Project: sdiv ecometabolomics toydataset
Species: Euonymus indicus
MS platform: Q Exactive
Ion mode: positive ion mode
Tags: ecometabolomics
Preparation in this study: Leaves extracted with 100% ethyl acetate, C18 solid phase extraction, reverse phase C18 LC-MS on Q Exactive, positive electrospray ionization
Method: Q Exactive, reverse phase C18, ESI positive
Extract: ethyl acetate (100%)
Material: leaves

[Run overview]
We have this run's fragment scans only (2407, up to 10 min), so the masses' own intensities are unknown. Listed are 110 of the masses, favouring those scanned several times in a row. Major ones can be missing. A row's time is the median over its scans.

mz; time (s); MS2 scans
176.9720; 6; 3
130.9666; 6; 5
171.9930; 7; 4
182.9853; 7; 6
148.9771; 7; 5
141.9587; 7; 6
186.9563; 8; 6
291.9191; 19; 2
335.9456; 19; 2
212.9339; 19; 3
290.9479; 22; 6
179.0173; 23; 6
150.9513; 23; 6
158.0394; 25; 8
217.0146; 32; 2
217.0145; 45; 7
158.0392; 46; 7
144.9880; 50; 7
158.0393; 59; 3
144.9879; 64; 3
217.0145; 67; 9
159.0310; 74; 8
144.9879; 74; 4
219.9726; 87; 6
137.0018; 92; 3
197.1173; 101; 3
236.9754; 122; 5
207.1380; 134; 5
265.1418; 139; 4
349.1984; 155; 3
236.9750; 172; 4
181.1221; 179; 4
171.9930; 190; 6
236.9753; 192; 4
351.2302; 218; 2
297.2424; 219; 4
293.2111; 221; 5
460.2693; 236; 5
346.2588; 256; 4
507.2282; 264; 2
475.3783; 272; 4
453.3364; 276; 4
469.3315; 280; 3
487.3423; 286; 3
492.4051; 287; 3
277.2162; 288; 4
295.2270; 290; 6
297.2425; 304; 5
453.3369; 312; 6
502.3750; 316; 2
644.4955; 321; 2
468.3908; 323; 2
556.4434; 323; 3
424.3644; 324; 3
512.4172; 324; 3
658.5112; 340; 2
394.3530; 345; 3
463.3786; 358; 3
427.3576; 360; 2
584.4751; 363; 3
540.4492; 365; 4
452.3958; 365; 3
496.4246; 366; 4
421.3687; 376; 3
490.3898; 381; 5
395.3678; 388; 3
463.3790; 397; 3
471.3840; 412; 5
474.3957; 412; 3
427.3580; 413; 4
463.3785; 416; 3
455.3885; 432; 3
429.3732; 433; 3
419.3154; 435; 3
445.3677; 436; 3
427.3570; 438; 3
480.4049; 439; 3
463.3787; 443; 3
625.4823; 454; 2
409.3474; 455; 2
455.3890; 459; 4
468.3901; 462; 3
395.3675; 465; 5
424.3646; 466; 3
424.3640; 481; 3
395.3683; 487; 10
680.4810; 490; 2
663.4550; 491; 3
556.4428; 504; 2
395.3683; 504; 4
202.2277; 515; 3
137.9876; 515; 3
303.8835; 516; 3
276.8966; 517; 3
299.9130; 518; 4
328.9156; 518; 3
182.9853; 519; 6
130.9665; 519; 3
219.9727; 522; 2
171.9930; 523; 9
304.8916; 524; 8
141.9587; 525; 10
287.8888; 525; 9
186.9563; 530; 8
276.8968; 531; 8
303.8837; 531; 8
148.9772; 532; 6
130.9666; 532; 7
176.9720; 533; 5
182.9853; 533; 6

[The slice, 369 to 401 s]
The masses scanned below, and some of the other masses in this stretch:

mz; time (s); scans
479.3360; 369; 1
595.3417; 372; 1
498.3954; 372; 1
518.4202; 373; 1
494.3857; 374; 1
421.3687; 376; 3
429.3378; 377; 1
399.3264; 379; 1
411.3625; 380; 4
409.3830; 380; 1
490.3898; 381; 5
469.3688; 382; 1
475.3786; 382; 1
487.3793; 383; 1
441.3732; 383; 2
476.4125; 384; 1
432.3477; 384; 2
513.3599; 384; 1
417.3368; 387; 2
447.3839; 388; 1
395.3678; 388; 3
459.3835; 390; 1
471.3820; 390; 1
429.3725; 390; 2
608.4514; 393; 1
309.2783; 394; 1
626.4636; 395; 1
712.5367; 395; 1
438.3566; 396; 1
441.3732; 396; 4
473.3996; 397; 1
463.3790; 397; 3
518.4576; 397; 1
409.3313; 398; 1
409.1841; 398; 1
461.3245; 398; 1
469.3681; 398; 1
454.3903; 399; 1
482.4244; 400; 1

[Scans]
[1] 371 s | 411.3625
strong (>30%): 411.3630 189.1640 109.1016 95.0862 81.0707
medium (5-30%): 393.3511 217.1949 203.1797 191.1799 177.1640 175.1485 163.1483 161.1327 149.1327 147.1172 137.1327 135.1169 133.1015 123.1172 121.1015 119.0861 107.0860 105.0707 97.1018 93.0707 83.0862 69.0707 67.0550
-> Composition C29H47O+; not identified further.
Fragment ions:
- m/z 67.0550 C5H7+
- m/z 69.0707 C5H9+
- m/z 81.0707 C6H9+
- m/z 83.0862 C6H11+
- m/z 93.0707 C7H9+
- m/z 95.0862 C7H11+
- m/z 97.1018 C7H13+
- m/z 105.0707 C8H9+
- m/z 107.0860 C8H11+
- m/z 109.1016 C8H13+
- m/z 119.0861 C9H11+
- m/z 121.1015 C9H13+
- m/z 123.1172 C9H15+
- m/z 133.1015 C10H13+
- m/z 135.1169 C10H15+
- m/z 137.1327 C10H17+
- m/z 147.1172 C11H15+
- m/z 149.1327 C11H17+
- m/z 161.1327 C12H17+
- m/z 163.1483 C12H19+
- m/z 175.1485 C13H19+
- m/z 177.1640 C13H21+
- m/z 189.1640 C14H21+
- m/z 191.1799 C14H23+
- m/z 203.1797 C15H23+
- m/z 217.1949 C16H25+
- m/z 411.3630 C29H47O+ precursor

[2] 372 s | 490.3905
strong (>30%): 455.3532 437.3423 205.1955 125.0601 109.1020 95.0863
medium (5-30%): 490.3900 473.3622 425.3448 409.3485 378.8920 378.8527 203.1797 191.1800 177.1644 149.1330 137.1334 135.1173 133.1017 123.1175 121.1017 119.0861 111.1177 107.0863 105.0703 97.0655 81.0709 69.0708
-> Likely formula C30H48O4 ([M+NH4]+, ion C30H52NO4+).
Fragment ions:
- m/z 69.0708 C5H9+
- m/z 81.0709 C6H9+
- m/z 95.0863 C7H11+
- m/z 97.0655 C6H9O+
- m/z 105.0703 C8H9+
- m/z 107.0863 C8H11+
- m/z 109.1020 C8H13+
- m/z 111.1177 C8H15+
- m/z 119.0861 C9H11+
- m/z 121.1017 C9H13+
- m/z 123.1175 C9H15+
- m/z 125.0601 C7H9O2+
- m/z 133.1017 C10H13+
- m/z 135.1173 C10H15+
- m/z 137.1334 C10H17+
- m/z 149.1330 C11H17+
- m/z 177.1644 C13H21+
- m/z 191.1800 C14H23+
- m/z 203.1797 C15H23+
- m/z 205.1955 C15H25+
- m/z 409.3485 C29H45O+
- m/z 437.3423 C30H45O2+ (2 H2O + NH3 lost)
- m/z 455.3532 C30H47O3+ (H2O + NH3 lost)
- m/z 490.3900 C30H52NO4+ precursor

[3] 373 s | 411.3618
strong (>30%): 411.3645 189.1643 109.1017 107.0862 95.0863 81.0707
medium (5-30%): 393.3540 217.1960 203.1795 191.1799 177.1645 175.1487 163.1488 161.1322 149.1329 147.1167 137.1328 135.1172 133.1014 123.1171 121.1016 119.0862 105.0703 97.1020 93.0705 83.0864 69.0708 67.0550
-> Composition C29H47O+; not identified further.
Fragment ions:
- m/z 67.0550 C5H7+
- m/z 69.0708 C5H9+
- m/z 81.0707 C6H9+
- m/z 83.0864 C6H11+
- m/z 93.0705 C7H9+
- m/z 95.0863 C7H11+
- m/z 97.1020 C7H13+
- m/z 105.0703 C8H9+
- m/z 107.0862 C8H11+
- m/z 109.1017 C8H13+
- m/z 119.0862 C9H11+
- m/z 121.1016 C9H13+
- m/z 123.1171 C9H15+
- m/z 133.1014 C10H13+
- m/z 135.1172 C10H15+
- m/z 137.1328 C10H17+
- m/z 147.1167 C11H15+
- m/z 149.1329 C11H17+
- m/z 161.1322 C12H17+
- m/z 163.1488 C12H19+
- m/z 175.1487 C13H19+
- m/z 177.1645 C13H21+
- m/z 189.1643 C14H21+
- m/z 191.1799 C14H23+
- m/z 203.1795 C15H23+
- m/z 217.1960 C16H25+
- m/z 393.3540 C29H45+ (H2O lost)
- m/z 411.3645 C29H47O+ precursor

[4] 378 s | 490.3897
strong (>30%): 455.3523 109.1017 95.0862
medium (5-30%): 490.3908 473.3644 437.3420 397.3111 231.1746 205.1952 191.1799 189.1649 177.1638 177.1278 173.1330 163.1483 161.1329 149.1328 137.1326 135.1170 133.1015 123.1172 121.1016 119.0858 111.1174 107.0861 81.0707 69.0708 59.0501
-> Composition C30H52NO4+; not identified further.
Fragment ions:
- m/z 59.0501 C3H7O+
- m/z 69.0708 C5H9+
- m/z 81.0707 C6H9+
- m/z 95.0862 C7H11+
- m/z 107.0861 C8H11+
- m/z 109.1017 C8H13+
- m/z 111.1174 C8H15+
- m/z 119.0858 C9H11+
- m/z 121.1016 C9H13+
- m/z 123.1172 C9H15+
- m/z 133.1015 C10H13+
- m/z 135.1170 C10H15+
- m/z 137.1326 C10H17+
- m/z 149.1328 C11H17+
- m/z 161.1329 C12H17+
- m/z 163.1483 C12H19+
- m/z 173.1330 C13H17+
- m/z 177.1278 C12H17O+
- m/z 177.1638 C13H21+
- m/z 189.1649 C14H21+
- m/z 191.1799 C14H23+
- m/z 205.1952 C15H25+
- m/z 231.1746 C16H23O+
- m/z 397.3111 C27H41O2+
- m/z 437.3420 C30H45O2+ (2 H2O + NH3 lost)
- m/z 455.3523 C30H47O3+ (H2O + NH3 lost)
- m/z 473.3644 C30H49O4+ (NH3 lost)
- m/z 490.3908 C30H52NO4+ precursor

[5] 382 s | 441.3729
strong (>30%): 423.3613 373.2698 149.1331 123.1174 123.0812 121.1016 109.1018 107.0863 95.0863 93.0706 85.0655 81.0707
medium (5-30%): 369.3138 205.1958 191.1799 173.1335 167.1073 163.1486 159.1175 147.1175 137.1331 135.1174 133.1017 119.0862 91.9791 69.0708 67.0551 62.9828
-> Formula C30H48O2, ion [M+H]+. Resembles 22-Hydoxy-2-hopen-1-one (CC(C)(O)C1CCC2(C)C1CCC1(C)C2CCC2C3(C)C(=O)C=CC(C)(C)C3CCC21C) but not peak for peak; possibly an isomer. Alternative with the same formula: 11-oxo-alpha-amyrin (CC1CCC2(C)CCC3(C)C(=CC(=O)C4C5(C)CCC(O)C(C)(C)C5CCC43C)C2C1C).
Fragment ions:
- m/z 67.0551 C5H7+
- m/z 69.0708 C5H9+
- m/z 81.0707 C6H9+
- m/z 93.0706 C7H9+
- m/z 95.0863 C7H11+
- m/z 107.0863 C8H11+
- m/z 109.1018 C8H13+
- m/z 119.0862 C9H11+
- m/z 121.1016 C9H13+
- m/z 123.0812 C8H11O+
- m/z 123.1174 C9H15+
- m/z 133.1017 C10H13+
- m/z 135.1174 C10H15+
- m/z 137.1331 C10H17+
- m/z 147.1175 C11H15+
- m/z 149.1331 C11H17+
- m/z 159.1175 C12H15+
- m/z 163.1486 C12H19+
- m/z 173.1335 C13H17+
- m/z 191.1799 C14H23+

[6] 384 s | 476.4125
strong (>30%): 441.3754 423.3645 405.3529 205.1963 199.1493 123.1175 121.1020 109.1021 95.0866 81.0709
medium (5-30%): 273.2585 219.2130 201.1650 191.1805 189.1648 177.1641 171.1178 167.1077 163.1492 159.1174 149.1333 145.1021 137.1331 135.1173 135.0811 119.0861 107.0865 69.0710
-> Small ions: 171.1178 C13H15+, 167.1077 C10H15O2+, 163.1492 C12H19+, 159.1174 C12H15+, 149.1333 C11H17+, 145.1021 C11H13+, 137.1331 C10H17+, 135.1173 C10H15+, 135.0811 C9H11O+, 123.1175 C9H15+, 121.1020 C9H13+, 119.0861 C9H11+, 109.1021 C8H13+, 107.0865 C8H11+.

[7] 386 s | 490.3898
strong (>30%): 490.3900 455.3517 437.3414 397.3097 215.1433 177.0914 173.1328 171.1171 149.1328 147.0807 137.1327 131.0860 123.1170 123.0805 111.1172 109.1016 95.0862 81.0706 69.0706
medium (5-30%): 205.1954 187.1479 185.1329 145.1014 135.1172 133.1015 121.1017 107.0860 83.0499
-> Likely formula C30H48O4 ([M+NH4]+, ion C30H52NO4+).
Fragment ions:
- m/z 69.0706 C5H9+
- m/z 81.0706 C6H9+
- m/z 83.0499 C5H7O+
- m/z 95.0862 C7H11+
- m/z 107.0860 C8H11+
- m/z 109.1016 C8H13+
- m/z 111.1172 C8H15+
- m/z 121.1017 C9H13+
- m/z 123.0805 C8H11O+
- m/z 123.1170 C9H15+
- m/z 131.0860 C10H11+
- m/z 133.1015 C10H13+
- m/z 135.1172 C10H15+
- m/z 137.1327 C10H17+
- m/z 145.1014 C11H13+
- m/z 147.0807 C10H11O+
- m/z 149.1328 C11H17+
- m/z 171.1171 C13H15+
- m/z 173.1328 C13H17+
- m/z 177.0914 C11H13O2+
- m/z 185.1329 C14H17+
- m/z 187.1479 C14H19+
- m/z 205.1954 C15H25+
- m/z 215.1433 C15H19O+
- m/z 437.3414 C30H45O2+ (2 H2O + NH3 lost)
- m/z 490.3900 C30H52NO4+ precursor

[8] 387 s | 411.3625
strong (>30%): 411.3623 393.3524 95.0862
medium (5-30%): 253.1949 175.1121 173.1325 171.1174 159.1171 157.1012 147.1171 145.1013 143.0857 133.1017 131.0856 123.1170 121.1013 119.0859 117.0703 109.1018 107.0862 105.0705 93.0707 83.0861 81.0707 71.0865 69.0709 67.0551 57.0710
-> Composition C29H47O+; not identified further.
Fragment ions:
- m/z 57.0710 C4H9+
- m/z 67.0551 C5H7+
- m/z 69.0709 C5H9+
- m/z 71.0865 C5H11+
- m/z 81.0707 C6H9+
- m/z 83.0861 C6H11+
- m/z 93.0707 C7H9+
- m/z 95.0862 C7H11+
- m/z 105.0705 C8H9+
- m/z 107.0862 C8H11+
- m/z 109.1018 C8H13+
- m/z 117.0703 C9H9+
- m/z 119.0859 C9H11+
- m/z 121.1013 C9H13+
- m/z 123.1170 C9H15+
- m/z 131.0856 C10H11+
- m/z 133.1017 C10H13+
- m/z 143.0857 C11H11+
- m/z 145.1013 C11H13+
- m/z 147.1171 C11H15+
- m/z 157.1012 C12H13+
- m/z 159.1171 C12H15+
- m/z 171.1174 C13H15+
- m/z 173.1325 C13H17+
- m/z 175.1121 C12H15O+
- m/z 393.3524 C29H45+ (H2O lost)
- m/z 411.3623 C29H47O+ precursor

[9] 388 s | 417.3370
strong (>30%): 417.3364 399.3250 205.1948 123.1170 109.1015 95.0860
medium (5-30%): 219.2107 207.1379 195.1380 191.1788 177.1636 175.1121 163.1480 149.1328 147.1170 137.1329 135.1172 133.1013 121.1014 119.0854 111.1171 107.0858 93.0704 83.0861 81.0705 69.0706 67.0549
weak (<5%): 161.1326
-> Composition C27H45O3+; not identified further.
Structure candidates, most likely first:
- 3-Epicabraleahydroxylactone, CC1(C2CCC3(C)C2CCC2C4(C)CCC(O)C(C)(C)C4CCC23C)CCC(=O)O1 as [M+H]+: 0.16
- 7beta-isopropylchenodeoxycholic acid, CC(CCC(=O)O)C1CCC2C3C(CCC12C)C1(C)CCC(O)CC1CC3(O)C(C)C as [M+H-H2O]+: 0.11
- CCC1C(O)C2C(CCC3(C)C(C(C)CCC(=O)O)CCC23C)C2(C)CCC(O)CC12 as [M+H-H2O]+: 0.07
- not listed: 0.66
Fragment ions:
- m/z 67.0549 C5H7+
- m/z 69.0706 C5H9+
- m/z 81.0705 C6H9+
- m/z 83.0861 C6H11+
- m/z 93.0704 C7H9+
- m/z 95.0860 C7H11+
- m/z 107.0858 C8H11+
- m/z 109.1015 C8H13+
- m/z 111.1171 C8H15+
- m/z 119.0854 C9H11+
- m/z 121.1014 C9H13+
- m/z 123.1170 C9H15+
- m/z 133.1013 C10H13+
- m/z 135.1172 C10H15+
- m/z 137.1329 C10H17+
- m/z 147.1170 C11H15+
- m/z 149.1328 C11H17+
- m/z 161.1326 C12H17+
- m/z 163.1480 C12H19+
- m/z 175.1121 C12H15O+
- m/z 177.1636 C13H21+
- m/z 195.1380 C12H19O2+
- m/z 205.1948 C15H25+
- m/z 207.1379 C13H19O2+
- m/z 219.2107 C16H27+
- m/z 417.3364 C27H45O3+ precursor

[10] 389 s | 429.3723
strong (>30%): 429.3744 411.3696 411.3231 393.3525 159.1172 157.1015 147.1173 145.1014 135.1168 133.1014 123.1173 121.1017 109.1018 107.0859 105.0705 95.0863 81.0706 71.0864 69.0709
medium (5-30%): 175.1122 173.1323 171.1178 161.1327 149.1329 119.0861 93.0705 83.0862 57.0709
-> Likely formula C29H48O2 ([M+H]+, ion C29H49O2+). Class: Steroids and steroid derivatives.
Structure candidates for C29H48O2 [M+H]+, most likely first:
- CCC(CCC(C)C1CCC2C3C(=O)C=C4CC(O)CCC4(C)C3CCC12C)C(C)C: 0.12
- 6alpha-hydroxystigmast-4-en-3-one, CCC(CCC(C)C1CCC2C3CC(O)C4=CC(=O)CCC4(C)C3CCC12C)C(C)C: 0.10
- CCC(CCC(C)C1CCC2C3C(C=O)=C4CC(O)CCC4(C)C3CCC12C)C(C)C: 0.05
- not listed: 0.73
Fragment ions:
- m/z 57.0709 C4H9+
- m/z 69.0709 C5H9+
- m/z 71.0864 C5H11+
- m/z 81.0706 C6H9+
- m/z 83.0862 C6H11+
- m/z 93.0705 C7H9+
- m/z 95.0863 C7H11+
- m/z 105.0705 C8H9+
- m/z 107.0859 C8H11+
- m/z 109.1018 C8H13+
- m/z 119.0861 C9H11+
- m/z 121.1017 C9H13+
- m/z 123.1173 C9H15+
- m/z 133.1014 C10H13+
- m/z 135.1168 C10H15+
- m/z 145.1014 C11H13+
- m/z 147.1173 C11H15+
- m/z 149.1329 C11H17+
- m/z 157.1015 C12H13+
- m/z 159.1172 C12H15+
- m/z 161.1327 C12H17+
- m/z 171.1178 C13H15+
- m/z 173.1323 C13H17+
- m/z 175.1122 C12H15O+
- m/z 393.3525 C29H45+ (2 H2O lost)
- m/z 429.3744 C29H49O2+ precursor

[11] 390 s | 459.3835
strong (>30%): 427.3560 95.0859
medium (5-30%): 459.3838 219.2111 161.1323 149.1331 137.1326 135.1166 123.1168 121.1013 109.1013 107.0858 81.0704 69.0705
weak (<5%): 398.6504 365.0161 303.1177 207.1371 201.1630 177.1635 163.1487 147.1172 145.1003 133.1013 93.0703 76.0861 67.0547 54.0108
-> Likely formula C30H50O3 ([M+H]+, ion C30H51O3+).
Structure candidates for C30H50O3 [M+H]+, most likely first:
- COC(=O)CC1C(C)(C(C)=O)CCC2C1(C)CCC1(C)C3CC(C)(C)CCC3(C)CCC21C: 0.07
- COC(C)C1CCC2(C(=O)O)CCC3(C)C(CCC4C5(C)CCCC(C)(C)C5CCC43C)C12: 0.07
- CC(=O)C1(C)CCC2C(C)(CCC3(C)C4CC(C)(C)CCC4(C)CCC23C)C1CCC(=O)O: 0.04
- not listed: 0.82
Fragment ions:
- m/z 69.0705 C5H9+
- m/z 81.0704 C6H9+
- m/z 93.0703 C7H9+
- m/z 95.0859 C7H11+
- m/z 107.0858 C8H11+
- m/z 109.1013 C8H13+
- m/z 121.1013 C9H13+
- m/z 123.1168 C9H15+
- m/z 135.1166 C10H15+
- m/z 137.1326 C10H17+
- m/z 147.1172 C11H15+
- m/z 149.1331 C11H17+
- m/z 161.1323 C12H17+
- m/z 163.1487 C12H19+
- m/z 219.2111 C16H27+
- m/z 459.3838 C30H51O3+ precursor

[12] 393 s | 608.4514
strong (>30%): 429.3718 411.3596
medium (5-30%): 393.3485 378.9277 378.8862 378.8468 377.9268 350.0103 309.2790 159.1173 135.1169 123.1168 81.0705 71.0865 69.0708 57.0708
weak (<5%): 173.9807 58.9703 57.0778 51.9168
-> Tentative composition C35H62NO7+.

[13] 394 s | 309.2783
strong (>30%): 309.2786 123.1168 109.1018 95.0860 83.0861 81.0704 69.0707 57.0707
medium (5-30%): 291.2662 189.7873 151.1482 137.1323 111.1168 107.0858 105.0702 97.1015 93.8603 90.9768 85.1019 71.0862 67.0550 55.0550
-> Composition C20H37O2+; not identified further. Class: Fatty Acyls.
Fragment ions:
- m/z 55.0550 C4H7+
- m/z 57.0707 C4H9+
- m/z 67.0550 C5H7+
- m/z 69.0707 C5H9+
- m/z 71.0862 C5H11+
- m/z 81.0704 C6H9+
- m/z 83.0861 C6H11+
- m/z 85.1019 C6H13+
- m/z 95.0860 C7H11+
- m/z 97.1015 C7H13+
- m/z 105.0702 C8H9+
- m/z 107.0858 C8H11+
- m/z 109.1018 C8H13+
- m/z 111.1168 C8H15+
- m/z 123.1168 C9H15+
- m/z 137.1323 C10H17+
- m/z 151.1482 C11H19+
- m/z 309.2786 C20H37O2+ precursor

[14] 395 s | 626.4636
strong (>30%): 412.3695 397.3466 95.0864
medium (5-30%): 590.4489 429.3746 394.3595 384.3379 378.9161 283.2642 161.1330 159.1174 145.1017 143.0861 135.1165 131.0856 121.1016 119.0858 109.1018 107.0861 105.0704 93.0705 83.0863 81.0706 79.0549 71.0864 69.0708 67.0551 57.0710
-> Tentative composition C35H64NO8+.

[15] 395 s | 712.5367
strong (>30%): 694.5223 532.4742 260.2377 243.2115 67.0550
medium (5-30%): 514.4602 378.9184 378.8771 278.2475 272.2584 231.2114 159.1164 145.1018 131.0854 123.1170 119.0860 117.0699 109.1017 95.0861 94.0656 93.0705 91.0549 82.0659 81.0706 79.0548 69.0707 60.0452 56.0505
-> A weak lead: HexCer 34:3;O3, C40H73NO9, [M+H]+.
Fragment ions:
- m/z 56.0505 C3H6N+
- m/z 60.0452 C2H6NO+
- m/z 67.0550 C5H7+
- m/z 69.0707 C5H9+
- m/z 79.0548 C6H7+
- m/z 81.0706 C6H9+
- m/z 82.0659 C5H8N+
- m/z 91.0549 C7H7+
- m/z 93.0705 C7H9+
- m/z 94.0656 C6H8N+
- m/z 95.0861 C7H11+
- m/z 109.1017 C8H13+
- m/z 117.0699 C9H9+
- m/z 119.0860 C9H11+
- m/z 123.1170 C9H15+
- m/z 131.0854 C10H11+
- m/z 145.1018 C11H13+
- m/z 159.1164 C12H15+
- m/z 231.2114 C17H27+
- m/z 243.2115 C18H27+
- m/z 260.2377 C18H30N+
- m/z 272.2584 C16H34NO2+
- m/z 532.4742 C34H62NO3+

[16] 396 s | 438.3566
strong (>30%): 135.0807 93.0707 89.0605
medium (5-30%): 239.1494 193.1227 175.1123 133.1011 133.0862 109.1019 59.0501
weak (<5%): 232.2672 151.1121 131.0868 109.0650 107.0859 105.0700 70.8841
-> Small ions: 135.0807 C9H11O+, 133.1011 C10H13+, 133.0862 C6H13O3+, 109.1019 C8H13+, 93.0707 C7H9+, 89.0605 C4H9O2+.

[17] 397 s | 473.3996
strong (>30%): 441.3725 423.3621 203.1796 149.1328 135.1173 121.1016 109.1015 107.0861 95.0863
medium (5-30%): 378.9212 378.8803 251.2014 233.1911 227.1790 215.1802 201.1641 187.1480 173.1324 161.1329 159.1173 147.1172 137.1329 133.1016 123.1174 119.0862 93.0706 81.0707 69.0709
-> Level 3: related to the [M+H]+ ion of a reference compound, CC(=O)OC(C)(C)C1CCC(C)(C2CCC3(C)C2CCC2C4(C)CCC(=O)C(C)(C)C4CCC23C)O1, with -CO (-27.9949 Da). Ion C31H53O3+, neutral C31H52O3. The formula is firmer than the structure.
Fragment ions:
- m/z 69.0709 C5H9+
- m/z 81.0707 C6H9+
- m/z 93.0706 C7H9+
- m/z 95.0863 C7H11+
- m/z 107.0861 C8H11+
- m/z 109.1015 C8H13+
- m/z 119.0862 C9H11+
- m/z 121.1016 C9H13+
- m/z 123.1174 C9H15+
- m/z 133.1016 C10H13+
- m/z 135.1173 C10H15+
- m/z 137.1329 C10H17+
- m/z 147.1172 C11H15+
- m/z 149.1328 C11H17+
- m/z 159.1173 C12H15+
- m/z 161.1329 C12H17+
- m/z 173.1324 C13H17+
- m/z 187.1480 C14H19+
- m/z 201.1641 C15H21+
- m/z 203.1796 C15H23+
- m/z 215.1802 C16H23+
- m/z 423.3621 C30H47O+
- m/z 441.3725 C30H49O2+ (CH4O lost)

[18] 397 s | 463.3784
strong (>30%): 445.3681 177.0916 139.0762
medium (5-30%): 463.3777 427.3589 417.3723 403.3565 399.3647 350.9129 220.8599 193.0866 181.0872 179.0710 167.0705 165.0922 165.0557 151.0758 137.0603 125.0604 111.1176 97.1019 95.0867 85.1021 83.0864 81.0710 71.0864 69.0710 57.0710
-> Composition C29H51O4+; not identified further.
Fragment ions:
- m/z 57.0710 C4H9+
- m/z 69.0710 C5H9+
- m/z 71.0864 C5H11+
- m/z 81.0710 C6H9+
- m/z 83.0864 C6H11+
- m/z 85.1021 C6H13+
- m/z 95.0867 C7H11+
- m/z 97.1019 C7H13+
- m/z 111.1176 C8H15+
- m/z 125.0604 C7H9O2+
- m/z 137.0603 C8H9O2+
- m/z 139.0762 C8H11O2+
- m/z 151.0758 C9H11O2+
- m/z 165.0557 C9H9O3+
- m/z 165.0922 C10H13O2+
- m/z 167.0705 C9H11O3+
- m/z 177.0916 C11H13O2+
- m/z 179.0710 C10H11O3+
- m/z 181.0872 C10H13O3+
- m/z 193.0866 C11H13O3+
- m/z 399.3647 C28H47O+ (CH2O2 + H2O lost)
- m/z 427.3589 C29H47O2+ (2 H2O lost)
- m/z 445.3681 C29H49O3+ (H2O lost)
- m/z 463.3777 C29H51O4+ precursor

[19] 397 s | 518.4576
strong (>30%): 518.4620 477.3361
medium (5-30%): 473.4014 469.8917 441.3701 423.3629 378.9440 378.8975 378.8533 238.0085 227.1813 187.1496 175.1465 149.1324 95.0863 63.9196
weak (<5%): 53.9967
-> Neutral losses: C2H7N to 473.4014. Small ions: 149.1324 C11H17+, 95.0863 C7H11+.

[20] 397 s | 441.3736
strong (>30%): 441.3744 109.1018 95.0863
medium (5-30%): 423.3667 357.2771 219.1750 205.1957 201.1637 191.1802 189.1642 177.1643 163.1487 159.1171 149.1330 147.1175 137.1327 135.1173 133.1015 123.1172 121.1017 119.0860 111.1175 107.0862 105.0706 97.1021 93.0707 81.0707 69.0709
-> Composition C30H49O2+; not identified further. Class: Prenol lipids.
Fragment ions:
- m/z 69.0709 C5H9+
- m/z 81.0707 C6H9+
- m/z 93.0707 C7H9+
- m/z 95.0863 C7H11+
- m/z 97.1021 C7H13+
- m/z 105.0706 C8H9+
- m/z 107.0862 C8H11+
- m/z 109.1018 C8H13+
- m/z 111.1175 C8H15+
- m/z 119.0860 C9H11+
- m/z 121.1017 C9H13+
- m/z 123.1172 C9H15+
- m/z 133.1015 C10H13+
- m/z 135.1173 C10H15+
- m/z 137.1327 C10H17+
- m/z 147.1175 C11H15+
- m/z 149.1330 C11H17+
- m/z 159.1171 C12H15+
- m/z 163.1487 C12H19+
- m/z 177.1643 C13H21+
- m/z 189.1642 C14H21+
- m/z 191.1802 C14H23+
- m/z 201.1637 C15H21+
- m/z 205.1957 C15H25+
- m/z 219.1750 C15H23O+
- m/z 441.3744 C30H49O2+ precursor

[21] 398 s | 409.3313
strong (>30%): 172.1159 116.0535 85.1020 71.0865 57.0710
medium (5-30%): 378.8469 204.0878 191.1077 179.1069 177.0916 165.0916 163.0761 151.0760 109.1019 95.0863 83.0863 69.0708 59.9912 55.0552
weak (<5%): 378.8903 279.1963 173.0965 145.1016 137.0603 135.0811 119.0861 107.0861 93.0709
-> Small ions: 151.0760 C9H11O2+, 109.1019 C8H13+, 95.0863 C7H11+, 85.1020 C6H13+, 83.0863 C6H11+.

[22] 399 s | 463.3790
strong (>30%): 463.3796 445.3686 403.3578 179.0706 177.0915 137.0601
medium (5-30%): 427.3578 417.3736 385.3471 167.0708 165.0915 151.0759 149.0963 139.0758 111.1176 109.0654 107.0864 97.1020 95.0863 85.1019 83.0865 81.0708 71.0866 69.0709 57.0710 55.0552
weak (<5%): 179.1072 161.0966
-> Likely formula C29H50O4 ([M+H]+, ion C29H51O4+).
Structure candidates for C29H50O4 [M+H]+, most likely first:
- CC1=C(C)C(=O)C2(CCC(C)(O)CCCC(C)CCCC(C)CCCC(C)C)OC2(C)C1=O: 0.12
- Alpha-Tocospiro A, CC(=O)C1(O)C(C)=C(C)C(=O)C12CCC(C)(CCCC(C)CCCC(C)CCCC(C)C)O2: 0.08
- CC1=C(CCC(C)(O)CCCC(C)CCCC(C)CCCC(C)C)C(=O)C2(C)OC2(C)C1=O: 0.08
- CC(=O)C12OC(C)(CCCC(C)CCCC(C)CCCC(C)C)CCC1(O)C(=O)C(C)=C2C: 0.06
- CC1=C(C)C(=O)C2(CCC(C)(CCCC(C)CCCC(C)CCCC(C)C)O2)C(C)(O)C1=O: 0.04
- not listed: 0.62
Fragment ions:
- m/z 55.0552 C4H7+
- m/z 57.0710 C4H9+
- m/z 69.0709 C5H9+
- m/z 71.0866 C5H11+
- m/z 81.0708 C6H9+
- m/z 83.0865 C6H11+
- m/z 85.1019 C6H13+
- m/z 95.0863 C7H11+
- m/z 97.1020 C7H13+
- m/z 107.0864 C8H11+
- m/z 109.0654 C7H9O+
- m/z 111.1176 C8H15+
- m/z 137.0601 C8H9O2+
- m/z 139.0758 C8H11O2+
- m/z 149.0963 C10H13O+
- m/z 151.0759 C9H11O2+
- m/z 165.0915 C10H13O2+
- m/z 167.0708 C9H11O3+
- m/z 177.0915 C11H13O2+
- m/z 179.0706 C10H11O3+
- m/z 385.3471 C27H45O+ (C2H6O3 lost)
- m/z 403.3578 C27H47O2+ (C2H4O2 lost)
- m/z 417.3736 C28H49O2+ (CH2O2 lost)
- m/z 427.3578 C29H47O2+ (2 H2O lost)
- m/z 445.3686 C29H49O3+ (H2O lost)
- m/z 463.3796 C29H51O4+ precursor

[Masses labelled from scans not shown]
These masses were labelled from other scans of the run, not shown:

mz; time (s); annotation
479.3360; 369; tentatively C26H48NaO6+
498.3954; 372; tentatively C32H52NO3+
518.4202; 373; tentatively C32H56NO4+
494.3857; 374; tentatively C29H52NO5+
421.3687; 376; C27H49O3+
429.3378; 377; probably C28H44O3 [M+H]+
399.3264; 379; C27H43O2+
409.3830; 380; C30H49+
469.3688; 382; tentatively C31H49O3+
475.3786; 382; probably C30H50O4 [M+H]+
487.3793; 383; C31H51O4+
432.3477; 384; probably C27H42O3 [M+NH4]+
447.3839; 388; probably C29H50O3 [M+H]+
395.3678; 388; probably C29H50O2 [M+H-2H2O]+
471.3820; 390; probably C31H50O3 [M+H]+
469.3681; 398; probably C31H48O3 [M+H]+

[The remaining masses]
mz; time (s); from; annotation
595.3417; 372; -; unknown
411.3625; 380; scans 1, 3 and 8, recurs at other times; C29H47O+ (perhaps background, or a peak's tail)
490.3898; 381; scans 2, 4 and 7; probably C30H48O4 [M+NH4]+
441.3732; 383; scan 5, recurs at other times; tentatively 22-Hydoxy-2-hopen-1-one or an isomer, C30H48O2 [M+H]+ (perhaps background, or a peak's tail)
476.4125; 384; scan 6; unknown
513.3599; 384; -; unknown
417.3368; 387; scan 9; C27H45O3+
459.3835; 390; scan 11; probably C30H50O3 [M+H]+
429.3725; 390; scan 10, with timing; probably [M+H-H2O]+ of the molecule that gives 447.3839 (C29H50O3)
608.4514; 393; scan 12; tentatively C35H62NO7+
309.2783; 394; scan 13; C20H37O2+
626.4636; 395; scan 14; tentatively C35H64NO8+
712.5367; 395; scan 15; tentatively HexCer 34:3;O3, C40H73NO9 [M+H]+
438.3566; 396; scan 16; unknown
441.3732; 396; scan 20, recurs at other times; C30H49O2+ (perhaps background, or a peak's tail)
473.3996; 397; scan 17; probably C31H52O3 [M+H]+
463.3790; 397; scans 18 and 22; probably C29H50O4 [M+H]+
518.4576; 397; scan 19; unknown
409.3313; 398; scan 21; unknown
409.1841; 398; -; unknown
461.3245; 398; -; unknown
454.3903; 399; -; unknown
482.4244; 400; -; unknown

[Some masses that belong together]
- At 388 s, 2 masses probably come from one molecule, C29H50O3: 447.3839 [M+H]+ and 429.3725 [M+H-H2O]+.